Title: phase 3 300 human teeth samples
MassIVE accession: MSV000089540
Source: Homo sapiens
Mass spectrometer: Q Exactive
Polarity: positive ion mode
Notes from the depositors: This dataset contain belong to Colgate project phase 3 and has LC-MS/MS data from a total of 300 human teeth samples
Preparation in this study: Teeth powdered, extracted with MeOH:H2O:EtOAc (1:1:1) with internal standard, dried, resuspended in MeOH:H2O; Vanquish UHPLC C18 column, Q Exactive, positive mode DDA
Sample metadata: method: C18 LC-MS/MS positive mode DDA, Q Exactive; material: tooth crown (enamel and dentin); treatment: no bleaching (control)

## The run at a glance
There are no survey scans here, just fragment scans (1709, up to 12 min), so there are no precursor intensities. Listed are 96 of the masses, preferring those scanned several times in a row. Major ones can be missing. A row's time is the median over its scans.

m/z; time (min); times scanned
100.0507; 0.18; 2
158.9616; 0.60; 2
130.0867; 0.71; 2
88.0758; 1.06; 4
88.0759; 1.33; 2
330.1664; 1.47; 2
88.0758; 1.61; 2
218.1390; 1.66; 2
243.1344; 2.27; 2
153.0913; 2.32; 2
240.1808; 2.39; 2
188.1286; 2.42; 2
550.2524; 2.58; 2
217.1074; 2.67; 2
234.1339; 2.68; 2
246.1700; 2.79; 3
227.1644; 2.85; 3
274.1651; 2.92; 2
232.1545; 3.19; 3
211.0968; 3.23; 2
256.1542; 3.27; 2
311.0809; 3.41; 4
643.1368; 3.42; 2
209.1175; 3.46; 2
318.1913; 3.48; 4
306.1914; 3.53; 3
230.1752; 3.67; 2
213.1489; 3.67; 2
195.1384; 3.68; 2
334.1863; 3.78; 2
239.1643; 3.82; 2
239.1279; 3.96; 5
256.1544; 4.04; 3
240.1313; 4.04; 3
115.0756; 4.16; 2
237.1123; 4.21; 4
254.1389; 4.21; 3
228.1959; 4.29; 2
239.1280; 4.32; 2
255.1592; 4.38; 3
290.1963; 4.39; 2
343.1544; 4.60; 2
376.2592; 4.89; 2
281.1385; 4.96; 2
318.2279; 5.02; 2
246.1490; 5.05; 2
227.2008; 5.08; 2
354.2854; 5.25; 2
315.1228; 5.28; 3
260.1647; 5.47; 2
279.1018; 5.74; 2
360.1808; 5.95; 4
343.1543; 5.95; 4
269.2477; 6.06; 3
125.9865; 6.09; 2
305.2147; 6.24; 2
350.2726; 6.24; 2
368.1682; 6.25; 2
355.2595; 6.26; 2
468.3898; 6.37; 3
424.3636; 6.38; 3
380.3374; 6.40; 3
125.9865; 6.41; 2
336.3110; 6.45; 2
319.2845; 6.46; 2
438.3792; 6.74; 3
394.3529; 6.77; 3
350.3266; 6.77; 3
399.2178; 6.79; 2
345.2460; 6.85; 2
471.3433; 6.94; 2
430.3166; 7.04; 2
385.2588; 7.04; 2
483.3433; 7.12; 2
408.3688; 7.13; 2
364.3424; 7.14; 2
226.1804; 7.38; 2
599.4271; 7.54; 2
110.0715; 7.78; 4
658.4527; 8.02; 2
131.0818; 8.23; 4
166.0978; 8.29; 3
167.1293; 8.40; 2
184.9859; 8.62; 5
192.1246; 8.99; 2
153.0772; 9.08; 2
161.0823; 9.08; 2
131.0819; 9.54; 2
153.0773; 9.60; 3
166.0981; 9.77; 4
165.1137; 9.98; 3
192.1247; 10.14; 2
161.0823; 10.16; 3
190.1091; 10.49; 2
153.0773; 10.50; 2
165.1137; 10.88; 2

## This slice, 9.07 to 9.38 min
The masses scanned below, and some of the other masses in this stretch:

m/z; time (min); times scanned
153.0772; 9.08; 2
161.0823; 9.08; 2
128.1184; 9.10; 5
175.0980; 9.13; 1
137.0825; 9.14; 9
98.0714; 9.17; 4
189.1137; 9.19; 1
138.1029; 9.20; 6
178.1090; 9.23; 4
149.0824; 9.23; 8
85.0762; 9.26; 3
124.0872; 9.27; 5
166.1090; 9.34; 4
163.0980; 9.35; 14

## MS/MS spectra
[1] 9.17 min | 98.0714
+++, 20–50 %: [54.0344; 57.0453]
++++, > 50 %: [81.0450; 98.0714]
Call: Ion formula C4H8N3+; adduct and structure open.
Peaks: 54.0344 C3H4N+ (loss of CH4N2); 57.0453 C2H5N2+ (loss of C2H3N); 81.0450 C4H5N2+ (loss of NH3); 98.0714 C4H8N3+ precursor

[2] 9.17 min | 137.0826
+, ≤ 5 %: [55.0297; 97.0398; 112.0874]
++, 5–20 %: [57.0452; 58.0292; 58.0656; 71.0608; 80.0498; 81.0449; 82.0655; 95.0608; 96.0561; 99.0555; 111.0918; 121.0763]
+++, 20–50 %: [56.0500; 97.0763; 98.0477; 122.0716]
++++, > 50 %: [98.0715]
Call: Ion formula C6H9N4+; adduct and structure open.
Peaks: 55.0297 C2H3N2+ (loss of C4H6N2); 56.0500 C3H6N+ (loss of C3H3N3); 57.0452 C2H5N2+ (loss of C4H4N2); 71.0608 C3H7N2+ (loss of C3H2N2); 80.0498 C5H6N+ (loss of CH3N3); 81.0449 C4H5N2+ (loss of C2H4N2); 82.0655 C5H8N+ (loss of CHN3); 95.0608 C5H7N2+ (loss of CH2N2); 96.0561 C4H6N3+ (loss of C2H3N); 97.0763 C5H9N2+ (loss of CN2); 98.0715 C4H8N3+ (loss of C2HN)

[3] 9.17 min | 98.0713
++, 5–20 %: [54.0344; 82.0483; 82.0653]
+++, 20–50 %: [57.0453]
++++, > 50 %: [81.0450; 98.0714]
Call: Ion formula C4H8N3+; adduct and structure open.
Peaks: 54.0344 C3H4N+ (loss of CH4N2); 57.0453 C2H5N2+ (loss of C2H3N); 81.0450 C4H5N2+ (loss of NH3); 98.0714 C4H8N3+ precursor

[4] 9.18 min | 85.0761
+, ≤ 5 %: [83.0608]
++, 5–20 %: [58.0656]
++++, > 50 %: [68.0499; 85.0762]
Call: Ion formula C4H9N2+; adduct and structure open.
Peaks: 58.0656 C3H8N+ (loss of HCN); 68.0499 C4H6N+ (loss of NH3); 85.0762 C4H9N2+ precursor

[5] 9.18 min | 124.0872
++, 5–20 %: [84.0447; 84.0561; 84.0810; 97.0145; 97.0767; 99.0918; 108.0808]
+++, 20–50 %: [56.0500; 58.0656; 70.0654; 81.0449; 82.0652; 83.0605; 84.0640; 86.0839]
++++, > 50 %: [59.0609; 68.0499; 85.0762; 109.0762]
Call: Ion formula C6H10N3+; adduct and structure open.
Peaks: 56.0500 C3H6N+ (loss of C3H4N2); 58.0656 C3H8N+ (loss of C3H2N2); 59.0609 C2H7N2+ (loss of C4H3N); 68.0499 C4H6N+ (loss of C2H4N2); 70.0654 C4H8N+ (loss of C2H2N2); 81.0449 C4H5N2+ (loss of C2H5N); 82.0652 C5H8N+ (loss of CH2N2); 83.0605 C4H7N2+ (loss of C2H3N); 84.0561 C3H6N3+ (loss of C3H4); 84.0810 C5H10N+ (loss of CN2); 85.0762 C4H9N2+ (loss of C2HN); 97.0767 C5H9N2+ (loss of HCN)

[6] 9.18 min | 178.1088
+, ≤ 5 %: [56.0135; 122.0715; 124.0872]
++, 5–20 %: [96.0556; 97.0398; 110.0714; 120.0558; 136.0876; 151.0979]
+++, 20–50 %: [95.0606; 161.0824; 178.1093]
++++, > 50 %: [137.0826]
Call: Ion formula C8H12N5+; adduct and structure open.
Peaks: 95.0606 C5H7N2+ (loss of C3H5N3); 96.0556 C4H6N3+ (loss of C4H6N2); 110.0714 C5H8N3+ (loss of C3H4N2); 120.0558 C6H6N3+ (loss of C2H6N2); 122.0715 C6H8N3+ (loss of C2H4N2); 124.0872 C6H10N3+ (loss of C2H2N2); 136.0876 C7H10N3+ (loss of CH2N2); 137.0826 C6H9N4+ (loss of C2H3N); 151.0979 C7H11N4+ (loss of HCN); 161.0824 C8H9N4+ (loss of NH3); 178.1093 C8H12N5+ precursor

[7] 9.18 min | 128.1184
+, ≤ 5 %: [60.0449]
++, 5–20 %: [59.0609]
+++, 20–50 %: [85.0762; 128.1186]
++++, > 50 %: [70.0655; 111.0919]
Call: Ion formula C6H14N3+; adduct and structure open.
Chance of each structure for C6H13N3 [M+H]+: 2-(2-methyl-4,5-dihydroimidazol-1-yl)ethanamine, CC1=NCCN1CCN, p=10%; other, p=90%
Peaks: 59.0609 C2H7N2+ (loss of C4H7N); 70.0655 C4H8N+ (loss of C2H6N2); 85.0762 C4H9N2+ (loss of C2H5N); 111.0919 C6H11N2+ (loss of NH3); 128.1186 C6H14N3+ precursor

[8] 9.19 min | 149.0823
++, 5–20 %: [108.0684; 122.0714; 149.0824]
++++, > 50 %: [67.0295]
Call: Ion formula C7H9N4+; adduct and structure open.
Peaks: 67.0295 C3H3N2+ (loss of C4H6N2); 108.0684 C6H8N2+•; 122.0714 C6H8N3+ (loss of HCN); 149.0824 C7H9N4+ precursor

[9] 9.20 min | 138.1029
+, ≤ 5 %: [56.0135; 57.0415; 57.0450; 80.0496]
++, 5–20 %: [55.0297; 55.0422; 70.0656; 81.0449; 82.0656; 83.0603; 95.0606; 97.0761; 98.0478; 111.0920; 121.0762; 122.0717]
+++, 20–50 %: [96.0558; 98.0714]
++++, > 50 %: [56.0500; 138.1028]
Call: Ion formula C7H12N3+; adduct and structure open.
Peaks: 55.0297 C2H3N2+ (loss of C5H9N); 56.0500 C3H6N+ (loss of C4H6N2); 57.0450 C2H5N2+ (loss of C5H7N); 70.0656 C4H8N+ (loss of C3H4N2); 80.0496 C5H6N+ (loss of C2H6N2); 81.0449 C4H5N2+ (loss of C3H7N); 82.0656 C5H8N+ (loss of C2H4N2); 83.0603 C4H7N2+ (loss of C3H5N); 95.0606 C5H7N2+ (loss of C2H5N); 96.0558 C4H6N3+ (loss of C3H6); 97.0761 C5H9N2+ (loss of C2H3N); 98.0714 C4H8N3+ (loss of C3H4); 111.0920 C6H11N2+ (loss of HCN); 121.0762 C7H9N2+ (loss of NH3); 122.0717 C6H8N3+ (loss of CH4); 138.1028 C7H12N3+ precursor

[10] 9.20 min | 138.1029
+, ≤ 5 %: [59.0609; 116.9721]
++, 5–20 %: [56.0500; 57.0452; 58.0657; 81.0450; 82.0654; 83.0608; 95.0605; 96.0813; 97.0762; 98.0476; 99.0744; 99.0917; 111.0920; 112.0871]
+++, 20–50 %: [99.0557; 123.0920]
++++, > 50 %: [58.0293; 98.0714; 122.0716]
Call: Ion formula C7H12N3+; adduct and structure open.
Peaks: 56.0500 C3H6N+ (loss of C4H6N2); 57.0452 C2H5N2+ (loss of C5H7N); 58.0657 C3H8N+ (loss of C4H4N2); 59.0609 C2H7N2+ (loss of C5H5N); 81.0450 C4H5N2+ (loss of C3H7N); 82.0654 C5H8N+ (loss of C2H4N2); 83.0608 C4H7N2+ (loss of C3H5N); 95.0605 C5H7N2+ (loss of C2H5N); 96.0813 C6H10N+ (loss of CH2N2); 97.0762 C5H9N2+ (loss of C2H3N); 98.0714 C4H8N3+ (loss of C3H4); 99.0917 C5H11N2+ (loss of C2HN); 111.0920 C6H11N2+ (loss of HCN); 112.0871 C5H10N3+ (loss of C2H2); 122.0716 C6H8N3+ (loss of CH4)

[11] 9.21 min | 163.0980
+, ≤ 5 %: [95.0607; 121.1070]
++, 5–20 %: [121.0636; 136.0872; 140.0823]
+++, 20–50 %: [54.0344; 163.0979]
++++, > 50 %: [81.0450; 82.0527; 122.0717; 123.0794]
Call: Ion formula C8H11N4+; adduct and structure open.
Peaks: 54.0344 C3H4N+; 81.0450 C4H5N2+ (loss of C4H6N2); 95.0607 C5H7N2+ (loss of C3H4N2); 122.0717 C6H8N3+ (loss of C2H3N); 123.0794 C6H9N3+•; 136.0872 C7H10N3+ (loss of HCN); 163.0979 C8H11N4+ precursor

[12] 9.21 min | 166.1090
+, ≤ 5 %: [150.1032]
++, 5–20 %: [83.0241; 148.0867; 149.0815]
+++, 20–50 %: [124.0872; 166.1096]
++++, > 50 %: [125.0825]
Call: Ion formula C7H12N5+; adduct and structure open.
Peaks: 124.0872 C6H10N3+ (loss of CH2N2); 125.0825 C5H9N4+ (loss of C2H3N); 149.0815 C7H9N4+ (loss of NH3); 166.1096 C7H12N5+ precursor

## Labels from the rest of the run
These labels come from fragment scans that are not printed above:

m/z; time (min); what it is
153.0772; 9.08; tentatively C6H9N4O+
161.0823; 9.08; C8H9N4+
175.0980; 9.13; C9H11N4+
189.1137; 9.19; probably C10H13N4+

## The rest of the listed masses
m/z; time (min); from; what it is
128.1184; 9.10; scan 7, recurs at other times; C6H14N3+ (perhaps background, or a peak's tail)
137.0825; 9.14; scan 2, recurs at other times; C6H9N4+ (perhaps background, or a peak's tail)
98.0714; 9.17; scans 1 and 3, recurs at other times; C4H8N3+ (perhaps background, or a peak's tail)
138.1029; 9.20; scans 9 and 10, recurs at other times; C7H12N3+ (perhaps background, or a peak's tail)
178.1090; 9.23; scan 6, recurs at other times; C8H12N5+ (perhaps background, or a peak's tail)
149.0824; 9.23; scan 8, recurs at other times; C7H9N4+ (perhaps background, or a peak's tail)
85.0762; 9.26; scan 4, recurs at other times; C4H9N2+ (perhaps background, or a peak's tail)
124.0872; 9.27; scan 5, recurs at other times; C6H10N3+ (perhaps background, or a peak's tail)
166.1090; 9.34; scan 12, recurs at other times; C7H12N5+ (perhaps background, or a peak's tail)
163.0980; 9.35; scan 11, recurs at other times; C8H11N4+ (perhaps background, or a peak's tail)